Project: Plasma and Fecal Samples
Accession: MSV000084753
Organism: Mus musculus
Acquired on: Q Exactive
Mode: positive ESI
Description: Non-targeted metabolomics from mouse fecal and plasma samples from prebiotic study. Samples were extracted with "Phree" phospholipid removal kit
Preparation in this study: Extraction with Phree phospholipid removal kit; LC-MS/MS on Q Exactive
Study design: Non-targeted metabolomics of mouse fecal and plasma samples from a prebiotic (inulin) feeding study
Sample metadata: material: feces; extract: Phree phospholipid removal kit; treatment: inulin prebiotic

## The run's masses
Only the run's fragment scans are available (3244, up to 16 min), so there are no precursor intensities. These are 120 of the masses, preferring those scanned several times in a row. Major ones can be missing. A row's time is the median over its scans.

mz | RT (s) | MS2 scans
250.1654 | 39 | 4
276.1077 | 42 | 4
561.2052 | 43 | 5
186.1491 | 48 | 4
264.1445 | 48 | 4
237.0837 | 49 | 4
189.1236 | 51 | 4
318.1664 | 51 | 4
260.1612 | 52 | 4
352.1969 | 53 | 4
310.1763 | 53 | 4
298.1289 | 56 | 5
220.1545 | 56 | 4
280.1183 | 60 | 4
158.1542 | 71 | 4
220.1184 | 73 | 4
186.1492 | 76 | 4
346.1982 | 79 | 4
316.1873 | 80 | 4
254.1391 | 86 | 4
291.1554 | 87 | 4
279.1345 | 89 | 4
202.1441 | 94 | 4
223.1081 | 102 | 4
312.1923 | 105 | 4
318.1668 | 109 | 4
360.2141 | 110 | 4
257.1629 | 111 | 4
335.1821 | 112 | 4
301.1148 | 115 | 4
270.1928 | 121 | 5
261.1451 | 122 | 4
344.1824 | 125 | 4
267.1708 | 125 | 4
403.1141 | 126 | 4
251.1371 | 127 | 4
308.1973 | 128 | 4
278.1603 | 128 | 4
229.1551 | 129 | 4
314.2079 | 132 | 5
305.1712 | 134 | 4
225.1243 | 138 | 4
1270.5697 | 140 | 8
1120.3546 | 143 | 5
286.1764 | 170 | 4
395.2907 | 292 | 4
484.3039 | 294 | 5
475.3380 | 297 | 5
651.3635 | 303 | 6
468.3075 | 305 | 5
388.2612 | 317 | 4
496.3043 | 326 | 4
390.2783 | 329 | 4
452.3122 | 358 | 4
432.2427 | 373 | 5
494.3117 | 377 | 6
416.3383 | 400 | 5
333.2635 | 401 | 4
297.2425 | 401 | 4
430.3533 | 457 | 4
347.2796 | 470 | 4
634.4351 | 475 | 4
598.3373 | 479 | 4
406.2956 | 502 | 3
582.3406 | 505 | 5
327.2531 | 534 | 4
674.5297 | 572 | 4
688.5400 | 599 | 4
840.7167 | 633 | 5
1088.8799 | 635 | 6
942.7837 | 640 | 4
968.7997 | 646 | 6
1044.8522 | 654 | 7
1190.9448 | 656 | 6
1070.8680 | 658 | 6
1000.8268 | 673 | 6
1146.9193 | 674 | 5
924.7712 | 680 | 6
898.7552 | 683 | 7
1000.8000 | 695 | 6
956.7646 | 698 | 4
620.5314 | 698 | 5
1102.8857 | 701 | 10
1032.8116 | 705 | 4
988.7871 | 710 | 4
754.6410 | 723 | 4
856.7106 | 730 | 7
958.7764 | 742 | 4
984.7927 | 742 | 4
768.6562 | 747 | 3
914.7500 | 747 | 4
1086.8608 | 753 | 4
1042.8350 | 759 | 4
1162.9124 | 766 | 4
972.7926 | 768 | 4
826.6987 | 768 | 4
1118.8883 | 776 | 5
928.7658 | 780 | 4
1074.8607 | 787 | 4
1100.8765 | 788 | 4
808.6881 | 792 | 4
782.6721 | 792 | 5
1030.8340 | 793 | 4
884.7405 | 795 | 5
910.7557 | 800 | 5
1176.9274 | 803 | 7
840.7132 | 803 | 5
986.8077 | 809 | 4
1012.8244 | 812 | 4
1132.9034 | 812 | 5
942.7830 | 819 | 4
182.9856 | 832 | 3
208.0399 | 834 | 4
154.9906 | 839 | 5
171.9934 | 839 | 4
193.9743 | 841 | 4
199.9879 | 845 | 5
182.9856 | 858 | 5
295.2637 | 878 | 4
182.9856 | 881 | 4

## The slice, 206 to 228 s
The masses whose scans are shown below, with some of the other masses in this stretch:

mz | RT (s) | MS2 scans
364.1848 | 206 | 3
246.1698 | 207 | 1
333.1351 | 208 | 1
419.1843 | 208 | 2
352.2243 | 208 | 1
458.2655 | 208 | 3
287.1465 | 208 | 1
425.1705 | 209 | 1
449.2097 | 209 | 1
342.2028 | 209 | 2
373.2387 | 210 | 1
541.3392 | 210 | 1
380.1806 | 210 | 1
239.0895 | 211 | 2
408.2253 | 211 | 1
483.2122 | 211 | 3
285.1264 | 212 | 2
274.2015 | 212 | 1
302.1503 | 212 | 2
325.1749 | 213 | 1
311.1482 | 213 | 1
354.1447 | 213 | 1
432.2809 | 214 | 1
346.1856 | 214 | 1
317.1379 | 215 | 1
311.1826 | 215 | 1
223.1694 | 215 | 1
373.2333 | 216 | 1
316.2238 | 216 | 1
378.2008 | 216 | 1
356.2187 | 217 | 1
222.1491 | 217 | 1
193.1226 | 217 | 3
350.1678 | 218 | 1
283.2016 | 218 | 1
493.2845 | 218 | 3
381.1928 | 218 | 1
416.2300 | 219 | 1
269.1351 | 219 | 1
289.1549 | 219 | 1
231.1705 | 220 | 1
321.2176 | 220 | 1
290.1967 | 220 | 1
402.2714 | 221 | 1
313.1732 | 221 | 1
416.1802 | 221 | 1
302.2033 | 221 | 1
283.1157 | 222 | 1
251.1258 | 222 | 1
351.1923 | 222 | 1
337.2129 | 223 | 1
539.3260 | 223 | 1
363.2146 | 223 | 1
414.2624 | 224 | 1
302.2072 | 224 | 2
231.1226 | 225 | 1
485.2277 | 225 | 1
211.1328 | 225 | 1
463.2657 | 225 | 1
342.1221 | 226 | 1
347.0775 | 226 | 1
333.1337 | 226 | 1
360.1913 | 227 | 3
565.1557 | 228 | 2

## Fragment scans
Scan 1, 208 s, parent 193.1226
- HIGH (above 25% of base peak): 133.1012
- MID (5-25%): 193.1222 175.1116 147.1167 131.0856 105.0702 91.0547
Composition C12H17O2+; not identified further.
Assigned peaks:
  m/z 91.0547 C7H7+
  m/z 105.0702 C8H9+
  m/z 131.0856 C10H11+
  m/z 133.1012 C10H13+
  m/z 147.1167 C11H15+
  m/z 175.1116 C12H15O+
  m/z 193.1222 C12H17O2+ (precursor)

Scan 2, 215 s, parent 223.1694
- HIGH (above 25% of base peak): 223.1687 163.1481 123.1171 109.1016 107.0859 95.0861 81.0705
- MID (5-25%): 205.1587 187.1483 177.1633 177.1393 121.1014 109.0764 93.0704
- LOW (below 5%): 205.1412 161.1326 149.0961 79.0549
Composition C14H23O2+; not identified further.
Assigned peaks:
  m/z 79.0549 C6H7+
  m/z 81.0705 C6H9+
  m/z 93.0704 C7H9+
  m/z 95.0861 C7H11+
  m/z 107.0859 C8H11+
  m/z 109.1016 C8H13+
  m/z 121.1014 C9H13+
  m/z 123.1171 C9H15+
  m/z 149.0961 C10H13O+
  m/z 161.1326 C12H17+
  m/z 163.1481 C12H19+
  m/z 177.1633 C13H21+
  m/z 187.1483 C14H19+
  m/z 205.1587 C14H21O+
  m/z 223.1687 C14H23O2+ (precursor)

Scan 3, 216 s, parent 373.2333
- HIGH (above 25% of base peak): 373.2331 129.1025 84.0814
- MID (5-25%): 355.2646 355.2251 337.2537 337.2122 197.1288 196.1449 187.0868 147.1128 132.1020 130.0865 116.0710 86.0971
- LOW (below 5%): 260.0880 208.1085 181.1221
Ion C18H33N2O6+, likely [M+H]+ of C18H32N2O6; structure open. Class: Carboxylic acids and derivatives.
Assigned peaks:
  m/z 84.0814 C5H10N+
  m/z 86.0971 C5H12N+
  m/z 116.0710 C5H10NO2+
  m/z 129.1025 C6H13N2O+
  m/z 130.0865 C6H12NO2+
  m/z 132.1020 C6H14NO2+
  m/z 147.1128 C6H15N2O2+
  m/z 181.1221 C11H17O2+
  m/z 187.0868 C11H11N2O+
  m/z 197.1288 C10H17N2O2+
  m/z 337.2122 C18H29N2O4+
  m/z 355.2251 C18H31N2O5+
  m/z 373.2331 C18H33N2O6+ (precursor)

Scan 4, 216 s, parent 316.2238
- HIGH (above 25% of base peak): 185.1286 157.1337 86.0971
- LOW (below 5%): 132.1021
Ion C15H30N3O4+, likely [M+H]+ of C15H29N3O4; structure open.
Candidates for C15H29N3O4 [M+H]+, with the chance of each:
  Ala-Ile-Ile, CCC(C)C(NC(=O)C(NC(=O)C(C)N)C(C)CC)C(=O)O, p=0.08
  Ala-Ile-Leu, CCC(C)C(NC(=O)C(C)N)C(=O)NC(CC(C)C)C(=O)O, p=0.06
  Ala-Leu-Ile, CCC(C)C(NC(=O)C(CC(C)C)NC(=O)C(C)N)C(=O)O, p=0.05
  Ala-Leu-Leu, CC(C)CC(NC(=O)C(CC(C)C)NC(=O)C(C)N)C(=O)O, p=0.03
  something else, p=0.78
Assigned peaks:
  m/z 86.0971 C5H12N+
  m/z 132.1021 C6H14NO2+
  m/z 157.1337 C8H17N2O+
  m/z 185.1286 C9H17N2O2+

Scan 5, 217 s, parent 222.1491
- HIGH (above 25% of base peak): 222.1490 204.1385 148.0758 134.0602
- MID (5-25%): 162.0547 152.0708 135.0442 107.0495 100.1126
Composition C13H20NO2+; not identified further. Class: Organooxygen compounds.
Assigned peaks:
  m/z 100.1126 C6H14N+
  m/z 107.0495 C7H7O+
  m/z 134.0602 C8H8NO+
  m/z 135.0442 C8H7O2+
  m/z 148.0758 C9H10NO+
  m/z 152.0708 C8H10NO2+
  m/z 204.1385 C13H18NO+
  m/z 222.1490 C13H20NO2+ (precursor)

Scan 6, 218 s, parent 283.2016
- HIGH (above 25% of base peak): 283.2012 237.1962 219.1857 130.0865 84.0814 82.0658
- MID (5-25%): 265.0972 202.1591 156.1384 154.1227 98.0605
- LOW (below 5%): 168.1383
Composition C15H27N2O3+; not identified further. Class: Carboxylic acids and derivatives.
Assigned peaks:
  m/z 82.0658 C5H8N+
  m/z 84.0814 C5H10N+
  m/z 98.0605 C5H8NO+
  m/z 130.0865 C6H12NO2+
  m/z 154.1227 C9H16NO+
  m/z 156.1384 C9H18NO+
  m/z 168.1383 C10H18NO+
  m/z 202.1591 C14H20N+
  m/z 219.1857 C14H23N2+
  m/z 237.1962 C14H25N2O+
  m/z 283.2012 C15H27N2O3+ (precursor)

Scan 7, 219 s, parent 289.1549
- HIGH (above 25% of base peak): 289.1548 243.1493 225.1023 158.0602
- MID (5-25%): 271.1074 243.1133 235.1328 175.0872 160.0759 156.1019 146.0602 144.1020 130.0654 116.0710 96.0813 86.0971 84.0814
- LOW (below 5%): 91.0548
Ion C16H21N2O3+, likely [M+H]+ of C16H20N2O3; structure open.
Assigned peaks:
  m/z 84.0814 C5H10N+
  m/z 86.0971 C5H12N+
  m/z 91.0548 C7H7+
  m/z 96.0813 C6H10N+
  m/z 116.0710 C5H10NO2+
  m/z 130.0654 C9H8N+
  m/z 144.1020 C7H14NO2+
  m/z 146.0602 C9H8NO+
  m/z 156.1019 C8H14NO2+
  m/z 158.0602 C10H8NO+
  m/z 160.0759 C10H10NO+
  m/z 175.0872 C10H11N2O+
  m/z 225.1023 C14H13N2O+
  m/z 235.1328 C14H19O3+
  m/z 243.1133 C14H15N2O2+
  m/z 243.1493 C15H19N2O+
  m/z 289.1548 C16H21N2O3+ (precursor)

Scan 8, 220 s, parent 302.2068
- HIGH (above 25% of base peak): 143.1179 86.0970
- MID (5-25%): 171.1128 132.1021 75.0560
Ion C14H28N3O4+, likely [M+H]+ of C14H27N3O4; structure open.
Candidates for C14H27N3O4 [M+H]+, with the chance of each:
  Gly-Ile-Ile, CCC(C)C(NC(=O)C(NC(=O)CN)C(C)CC)C(=O)O, p=0.17
  Gly-Leu-Ile, CCC(C)C(NC(=O)C(CC(C)C)NC(=O)CN)C(=O)O, p=0.05
  Gly-Ile-Leu, CCC(C)C(NC(=O)CN)C(=O)NC(CC(C)C)C(=O)O, p=0.04
  something else, p=0.74
Assigned peaks:
  m/z 75.0560 C2H7N2O+
  m/z 86.0970 C5H12N+
  m/z 132.1021 C6H14NO2+
  m/z 143.1179 C7H15N2O+
  m/z 171.1128 C8H15N2O2+

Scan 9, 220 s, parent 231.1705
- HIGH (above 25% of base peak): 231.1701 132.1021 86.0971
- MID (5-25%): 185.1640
Composition C11H23N2O3+; not identified further. Class: Carboxylic acids and derivatives. Possibly formed in the source.
Assigned peaks:
  m/z 86.0971 C5H12N+
  m/z 132.1021 C6H14NO2+
  m/z 231.1701 C11H23N2O3+ (precursor)

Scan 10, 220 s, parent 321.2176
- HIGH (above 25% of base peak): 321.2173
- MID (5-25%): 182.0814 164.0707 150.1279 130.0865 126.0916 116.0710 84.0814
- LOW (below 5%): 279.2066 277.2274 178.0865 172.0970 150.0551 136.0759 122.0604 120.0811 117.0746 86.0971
Ion C18H29N2O3+, likely [M+H]+ of C18H28N2O3; structure open. Class: Carboxylic acids and derivatives.
Assigned peaks:
  m/z 84.0814 C5H10N+
  m/z 86.0971 C5H12N+
  m/z 116.0710 C5H10NO2+
  m/z 120.0811 C8H10N+
  m/z 122.0604 C7H8NO+
  m/z 126.0916 C7H12NO+
  m/z 130.0865 C6H12NO2+
  m/z 136.0759 C8H10NO+
  m/z 150.0551 C8H8NO2+
  m/z 150.1279 C10H16N+
  m/z 164.0707 C9H10NO2+
  m/z 172.0970 C8H14NO3+
  m/z 178.0865 C10H12NO2+
  m/z 182.0814 C9H12NO3+
  m/z 277.2274 C17H29N2O+
  m/z 279.2066 C16H27N2O2+
  m/z 321.2173 C18H29N2O3+ (precursor)

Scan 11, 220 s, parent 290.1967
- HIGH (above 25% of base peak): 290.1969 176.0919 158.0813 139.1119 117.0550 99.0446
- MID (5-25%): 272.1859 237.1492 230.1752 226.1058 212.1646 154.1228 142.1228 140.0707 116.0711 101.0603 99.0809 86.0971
Composition C14H28NO5+; not identified further.
Assigned peaks:
  m/z 86.0971 C5H12N+
  m/z 99.0446 C5H7O2+
  m/z 99.0809 C6H11O+
  m/z 101.0603 C5H9O2+
  m/z 116.0711 C5H10NO2+
  m/z 117.0550 C5H9O3+
  m/z 139.1119 C9H15O+
  m/z 140.0707 C7H10NO2+
  m/z 142.1228 C8H16NO+
  m/z 154.1228 C9H16NO+
  m/z 158.0813 C7H12NO3+
  m/z 176.0919 C7H14NO4+
  m/z 212.1646 C12H22NO2+
  m/z 230.1752 C12H24NO3+
  m/z 237.1492 C14H21O3+
  m/z 272.1859 C14H26NO4+
  m/z 290.1969 C14H28NO5+ (precursor)

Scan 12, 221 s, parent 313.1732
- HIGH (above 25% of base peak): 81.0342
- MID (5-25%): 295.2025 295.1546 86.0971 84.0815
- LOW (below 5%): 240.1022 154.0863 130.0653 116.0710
Tentative composition C13H26N2NaO5+. Another ion of the same compound would help confirm this.
Assigned peaks:
  m/z 81.0342 C5H5O+
  m/z 84.0815 C5H10N+
  m/z 86.0971 C5H12N+
  m/z 116.0710 C5H10NO2+
  m/z 130.0653 C9H8N+
  m/z 154.0863 C8H12NO2+

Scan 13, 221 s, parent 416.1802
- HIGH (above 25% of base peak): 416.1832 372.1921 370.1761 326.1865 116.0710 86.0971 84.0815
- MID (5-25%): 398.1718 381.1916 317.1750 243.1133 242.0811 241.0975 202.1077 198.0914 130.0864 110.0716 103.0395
Tentative composition C21H26N3O6+.
Assigned peaks:
  m/z 84.0815 C5H10N+
  m/z 86.0971 C5H12N+
  m/z 103.0395 C4H7O3+
  m/z 110.0716 C5H8N3+
  m/z 116.0710 C5H10NO2+
  m/z 130.0864 C6H12NO2+
  m/z 198.0914 C13H12NO+
  m/z 202.1077 C9H16NO4+
  m/z 241.0975 C14H13N2O2+
  m/z 242.0811 C14H12NO3+
  m/z 243.1133 C14H15N2O2+
  m/z 317.1750 C19H25O4+
  m/z 326.1865 C19H24N3O2+
  m/z 370.1761 C20H24N3O4+
  m/z 372.1921 C20H26N3O4+
  m/z 398.1718 C21H24N3O5+
  m/z 416.1832 C21H26N3O6+ (precursor)

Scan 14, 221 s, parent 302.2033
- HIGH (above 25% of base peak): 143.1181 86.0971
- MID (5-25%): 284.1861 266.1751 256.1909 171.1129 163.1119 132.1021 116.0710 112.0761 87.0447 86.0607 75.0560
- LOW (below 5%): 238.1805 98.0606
Low-mass fragments fit 132.1021 C6H14NO2+, 87.0447 C4H7O2+, 86.0971 C5H12N+, 86.0607 C4H8NO+, 75.0560 C2H7N2O+. Commonly read as 86.0971 (leucine or isoleucine immonium), though other structures fit. No formula scored well. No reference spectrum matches.

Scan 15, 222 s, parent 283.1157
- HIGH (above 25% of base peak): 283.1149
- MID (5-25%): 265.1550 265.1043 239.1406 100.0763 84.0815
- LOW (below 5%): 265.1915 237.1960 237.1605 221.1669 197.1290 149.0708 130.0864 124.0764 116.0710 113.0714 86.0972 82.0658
Low-mass fragments fit 130.0864 C6H12NO2+, 124.0764 C7H10NO+, 116.0710 C5H10NO2+, 113.0714 C5H9N2O+, 100.0763 C5H10NO+, 86.0972 C5H12N+, 84.0815 C5H10N+, 82.0658 C5H8N+. Commonly read as 86.0972 (leucine or isoleucine immonium), 84.0815 (lysine or pipecolate immonium), though other structures fit. No formula scored well. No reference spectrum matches.

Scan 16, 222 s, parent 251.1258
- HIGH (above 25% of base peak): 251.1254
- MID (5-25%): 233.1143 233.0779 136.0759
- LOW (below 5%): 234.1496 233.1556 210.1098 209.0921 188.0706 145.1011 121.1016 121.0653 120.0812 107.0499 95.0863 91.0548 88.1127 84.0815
Low-mass fragments fit 145.1011 C11H13+, 121.1016 C9H13+, 120.0812 C8H10N+, 95.0863 C7H11+, 88.1127 C5H14N+, 84.0815 C5H10N+. Commonly read as 84.0815 (lysine or pipecolate immonium), though other structures fit. No formula scored well. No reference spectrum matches.

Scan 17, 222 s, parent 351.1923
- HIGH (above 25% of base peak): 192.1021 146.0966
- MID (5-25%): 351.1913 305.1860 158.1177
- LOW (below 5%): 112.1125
Ion C18H27N2O5+, likely [M+H]+ of C18H26N2O5; structure open.
Candidates for C18H26N2O5 [M+H]+, with the chance of each:
  CC(C)CC(NC(=O)C(C)NC(Cc1ccccc1)C(=O)O)C(=O)O (in silico), p=0.07
  CCC(C)C(NC(=O)C(C)NC(Cc1ccccc1)C(=O)O)C(=O)O (in silico), p=0.06
  something else, p=0.87
Assigned peaks:
  m/z 112.1125 C7H14N+
  m/z 146.0966 C10H12N+
  m/z 158.1177 C8H16NO2+
  m/z 192.1021 C11H14NO2+
  m/z 305.1860 C17H25N2O3+
  m/z 351.1913 C18H27N2O5+ (precursor)

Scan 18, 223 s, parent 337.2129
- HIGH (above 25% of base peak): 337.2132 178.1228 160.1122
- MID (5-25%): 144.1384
Ion C18H29N2O4+, likely [M+H]+ of C18H28N2O4; structure open.
Assigned peaks:
  m/z 144.1384 C8H18NO+
  m/z 160.1122 C11H14N+
  m/z 178.1228 C11H16NO+
  m/z 337.2132 C18H29N2O4+ (precursor)

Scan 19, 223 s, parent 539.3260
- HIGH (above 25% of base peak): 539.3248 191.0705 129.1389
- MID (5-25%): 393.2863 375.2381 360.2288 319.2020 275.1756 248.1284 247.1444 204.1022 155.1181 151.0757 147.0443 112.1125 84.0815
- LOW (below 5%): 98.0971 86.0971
Ion C30H43N4O5+, likely [M+H]+ of C30H42N4O5; structure open.
Candidates for C30H42N4O5 [M+H]+, with the chance of each:
  COc1ccc(C=CC(=O)N2CCCCNCCCNC(c3ccc(O)cc3)CC(=O)NCCC2)cc1OC (in silico), p=0.11
  something else, p=0.89
Assigned peaks:
  m/z 84.0815 C5H10N+
  m/z 86.0971 C5H12N+
  m/z 98.0971 C6H12N+
  m/z 112.1125 C7H14N+
  m/z 129.1389 C7H17N2+
  m/z 147.0443 C9H7O2+
  m/z 151.0757 C9H11O2+
  m/z 155.1181 C8H15N2O+
  m/z 191.0705 C11H11O3+
  m/z 204.1022 C12H14NO2+
  m/z 247.1444 C14H19N2O2+
  m/z 248.1284 C14H18NO3+
  m/z 275.1756 C16H23N2O2+
  m/z 319.2020 C18H27N2O3+
  m/z 360.2288 C20H30N3O3+
  m/z 393.2863 C21H37N4O3+
  m/z 539.3248 C30H43N4O5+ (precursor)

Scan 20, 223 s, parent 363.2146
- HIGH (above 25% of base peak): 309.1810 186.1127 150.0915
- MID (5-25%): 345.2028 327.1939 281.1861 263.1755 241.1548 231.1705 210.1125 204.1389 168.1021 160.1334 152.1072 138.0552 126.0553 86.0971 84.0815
Ion C16H31N2O7+, likely [M+H]+ of C16H30N2O7; structure open.
Assigned peaks:
  m/z 84.0815 C5H10N+
  m/z 86.0971 C5H12N+
  m/z 126.0553 C6H8NO2+
  m/z 138.0552 C7H8NO2+
  m/z 150.0915 C9H12NO+
  m/z 152.1072 C9H14NO+
  m/z 160.1334 C8H18NO2+
  m/z 168.1021 C9H14NO2+
  m/z 186.1127 C9H16NO3+
  m/z 204.1389 C13H18NO+
  m/z 231.1705 C11H23N2O3+
  m/z 241.1548 C12H21N2O3+
  m/z 263.1755 C15H23N2O2+
  m/z 281.1861 C15H25N2O3+
  m/z 309.1810 C16H25N2O4+
  m/z 345.2028 C16H29N2O6+

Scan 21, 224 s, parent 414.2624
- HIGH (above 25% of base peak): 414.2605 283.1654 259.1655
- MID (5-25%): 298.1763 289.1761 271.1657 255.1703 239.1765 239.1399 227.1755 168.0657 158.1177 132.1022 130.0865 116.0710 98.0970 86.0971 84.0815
Low-mass fragments fit 132.1022 C6H14NO2+, 130.0865 C6H12NO2+, 116.0710 C5H10NO2+, 98.0970 C6H12N+, 86.0971 C5H12N+, 84.0815 C5H10N+. Commonly read as 86.0971 (leucine or isoleucine immonium), 84.0815 (lysine or pipecolate immonium), though other structures fit. No formula scored well. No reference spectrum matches.

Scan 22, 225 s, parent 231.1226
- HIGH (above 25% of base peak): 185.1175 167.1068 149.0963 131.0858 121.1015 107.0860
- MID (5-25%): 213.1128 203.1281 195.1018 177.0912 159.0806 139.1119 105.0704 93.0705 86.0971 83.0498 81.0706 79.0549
Level 4: C11H18O5 | [M+H]+.
Assigned peaks:
  m/z 79.0549 C6H7+
  m/z 81.0706 C6H9+
  m/z 83.0498 C5H7O+
  m/z 93.0705 C7H9+
  m/z 105.0704 C8H9+
  m/z 107.0860 C8H11+
  m/z 121.1015 C9H13+
  m/z 131.0858 C10H11+
  m/z 139.1119 C9H15O+
  m/z 149.0963 C10H13O+
  m/z 159.0806 C11H11O+
  m/z 167.1068 C10H15O2+
  m/z 177.0912 C11H13O2+
  m/z 185.1175 C10H17O3+
  m/z 195.1018 C11H15O3+
  m/z 203.1281 C10H19O4+
  m/z 213.1128 C11H17O4+

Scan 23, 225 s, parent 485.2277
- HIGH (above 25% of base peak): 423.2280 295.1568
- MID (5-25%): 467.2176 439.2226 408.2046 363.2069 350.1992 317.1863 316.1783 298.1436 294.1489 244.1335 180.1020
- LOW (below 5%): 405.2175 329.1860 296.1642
Neutral losses: H2O to 467.2176. Ranked ion formulas (unconfirmed): C26H33N2O7+, score 0.88. Top candidate: [M+H]+ of C26H32N2O7. Assuming C26H33N2O7+: fragment formulas: 467.2176 C26H31N2O6+, 439.2226 C25H31N2O5+, 423.2280 C25H31N2O4+, 405.2175 C25H29N2O3+, 363.2069 C23H27N2O2+, 329.1860 C19H25N2O3+, 317.1863 C18H25N2O3+, 298.1436 C18H20NO3+, 296.1642 C19H22NO2+, 294.1489 C19H20NO2+, 244.1335 C15H18NO2+, 180.1020 C10H14NO2+. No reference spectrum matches.

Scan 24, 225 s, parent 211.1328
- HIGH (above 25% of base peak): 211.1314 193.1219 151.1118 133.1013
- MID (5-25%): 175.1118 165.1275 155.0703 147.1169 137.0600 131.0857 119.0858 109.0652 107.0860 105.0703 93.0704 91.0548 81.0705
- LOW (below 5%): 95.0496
Neutral formula C12H18O3 ([M+H]+); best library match Jasmonic acid, SMILES C1(=O)CCC(CC(=O)O)C1CC=CCC.
Assigned peaks:
  m/z 81.0705 C6H9+
  m/z 91.0548 C7H7+
  m/z 93.0704 C7H9+
  m/z 95.0496 C6H7O+
  m/z 105.0703 C8H9+
  m/z 107.0860 C8H11+
  m/z 109.0652 C7H9O+
  m/z 119.0858 C9H11+
  m/z 131.0857 C10H11+
  m/z 133.1013 C10H13+
  m/z 137.0600 C8H9O2+
  m/z 147.1169 C11H15+
  m/z 151.1118 C10H15O+
  m/z 155.0703 C8H11O3+
  m/z 165.1275 C11H17O+
  m/z 175.1118 C12H15O+
  m/z 193.1219 C12H17O2+
  m/z 211.1314 C12H19O3+ (precursor)

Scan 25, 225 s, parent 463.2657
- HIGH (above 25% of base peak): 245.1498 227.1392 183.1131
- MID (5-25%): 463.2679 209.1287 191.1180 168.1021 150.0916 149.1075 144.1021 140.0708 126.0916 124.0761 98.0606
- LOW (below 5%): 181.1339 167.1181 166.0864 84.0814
Ranked ion formulas (unconfirmed): C21H39N2O9+, score 0.59. Assuming C21H39N2O9+: assigned product ions: 245.1498 C11H21N2O4+, 227.1392 C11H19N2O3+, 209.1287 C11H17N2O2+, 191.1180 C11H15N2O+, 183.1131 C9H15N2O2+, 181.1339 C10H17N2O+, 168.1021 C9H14NO2+, 167.1181 C9H15N2O+, 166.0864 C9H12NO2+, 150.0916 C9H12NO+, 149.1075 C9H13N2+, 144.1021 C7H14NO2+, 140.0708 C7H10NO2+, 126.0916 C7H12NO+, 124.0761 C7H10NO+, 98.0606 C5H8NO+, 84.0814 C5H10N+. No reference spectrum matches.

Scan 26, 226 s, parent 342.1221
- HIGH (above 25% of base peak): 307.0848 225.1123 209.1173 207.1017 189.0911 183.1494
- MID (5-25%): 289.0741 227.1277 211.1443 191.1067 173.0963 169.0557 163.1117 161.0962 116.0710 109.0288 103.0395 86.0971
Tentative composition C12H24NO8S+. Much of the strong signal is not assigned to this ion.

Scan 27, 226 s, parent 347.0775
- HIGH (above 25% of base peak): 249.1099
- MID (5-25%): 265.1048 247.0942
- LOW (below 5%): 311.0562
No formula scored well. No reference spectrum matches.

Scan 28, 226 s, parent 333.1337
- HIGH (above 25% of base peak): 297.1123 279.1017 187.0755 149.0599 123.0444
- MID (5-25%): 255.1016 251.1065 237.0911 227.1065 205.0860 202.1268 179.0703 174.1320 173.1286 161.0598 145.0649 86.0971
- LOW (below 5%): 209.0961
Neutral losses: 2 H2O to 297.1123, 3 H2O to 279.1017, C6H10O4 to 187.0755. Low-mass fragments fit 123.0444 C7H7O2+, 86.0971 C5H12N+. No formula scored well. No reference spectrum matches.

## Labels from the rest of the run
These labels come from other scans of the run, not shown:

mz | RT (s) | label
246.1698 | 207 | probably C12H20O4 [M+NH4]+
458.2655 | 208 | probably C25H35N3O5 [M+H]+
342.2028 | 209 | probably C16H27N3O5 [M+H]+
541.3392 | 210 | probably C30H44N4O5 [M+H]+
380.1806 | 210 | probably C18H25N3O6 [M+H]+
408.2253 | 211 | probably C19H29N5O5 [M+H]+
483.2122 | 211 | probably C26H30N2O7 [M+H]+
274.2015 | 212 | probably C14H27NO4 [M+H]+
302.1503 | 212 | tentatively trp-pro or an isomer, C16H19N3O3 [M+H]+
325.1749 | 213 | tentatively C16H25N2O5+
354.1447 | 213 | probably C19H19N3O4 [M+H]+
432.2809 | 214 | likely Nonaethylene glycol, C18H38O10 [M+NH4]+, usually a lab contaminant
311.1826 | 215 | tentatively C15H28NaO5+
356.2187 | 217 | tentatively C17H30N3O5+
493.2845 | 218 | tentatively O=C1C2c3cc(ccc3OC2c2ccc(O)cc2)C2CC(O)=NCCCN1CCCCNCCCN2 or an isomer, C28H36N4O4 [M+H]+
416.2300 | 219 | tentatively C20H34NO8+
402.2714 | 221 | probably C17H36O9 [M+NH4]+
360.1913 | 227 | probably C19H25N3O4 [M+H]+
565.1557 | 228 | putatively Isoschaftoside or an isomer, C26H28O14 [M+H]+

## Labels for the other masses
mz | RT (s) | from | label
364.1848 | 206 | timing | probably [M+Na]+ of the molecule that gives 342.2028 (C16H27N3O5)
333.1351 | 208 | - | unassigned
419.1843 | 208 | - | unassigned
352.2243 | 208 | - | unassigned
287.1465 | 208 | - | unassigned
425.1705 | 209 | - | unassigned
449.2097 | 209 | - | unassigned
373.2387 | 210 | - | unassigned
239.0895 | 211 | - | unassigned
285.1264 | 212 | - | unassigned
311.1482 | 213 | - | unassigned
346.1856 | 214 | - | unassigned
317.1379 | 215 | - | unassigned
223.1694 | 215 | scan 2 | C14H23O2+
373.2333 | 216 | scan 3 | probably C18H32N2O6 [M+H]+
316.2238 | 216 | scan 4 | probably C15H29N3O4 [M+H]+
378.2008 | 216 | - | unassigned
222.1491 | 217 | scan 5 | C13H20NO2+
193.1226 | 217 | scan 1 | C12H17O2+
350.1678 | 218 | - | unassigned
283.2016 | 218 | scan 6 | C15H27N2O3+
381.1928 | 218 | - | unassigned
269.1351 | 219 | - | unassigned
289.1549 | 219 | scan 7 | probably C16H20N2O3 [M+H]+
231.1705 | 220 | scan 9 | C11H23N2O3+
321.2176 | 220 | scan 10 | probably C18H28N2O3 [M+H]+
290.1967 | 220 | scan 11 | C14H28NO5+
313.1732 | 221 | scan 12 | tentatively C13H26N2NaO5+
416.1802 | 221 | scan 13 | tentatively C21H26N3O6+
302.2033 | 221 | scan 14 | unassigned
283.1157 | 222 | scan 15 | unassigned
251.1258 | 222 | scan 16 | unassigned
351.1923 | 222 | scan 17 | probably C18H26N2O5 [M+H]+
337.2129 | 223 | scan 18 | probably C18H28N2O4 [M+H]+
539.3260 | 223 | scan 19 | probably C30H42N4O5 [M+H]+
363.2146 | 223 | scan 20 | probably C16H30N2O7 [M+H]+
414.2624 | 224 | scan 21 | unassigned
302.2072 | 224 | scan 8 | probably C14H27N3O4 [M+H]+
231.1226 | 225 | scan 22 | probably C11H18O5 [M+H]+
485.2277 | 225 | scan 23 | unassigned
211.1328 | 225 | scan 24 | putatively Jasmonic acid, C12H18O3 [M+H]+
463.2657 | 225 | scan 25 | unassigned
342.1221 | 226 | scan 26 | tentatively C12H24NO8S+ (the spectrum may be mixed)
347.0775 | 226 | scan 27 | unassigned
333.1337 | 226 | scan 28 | unassigned

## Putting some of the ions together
- At 209 s, 2 masses probably come from one molecule, C16H27N3O5: 342.2028 [M+H]+ and 364.1848 [M+Na]+.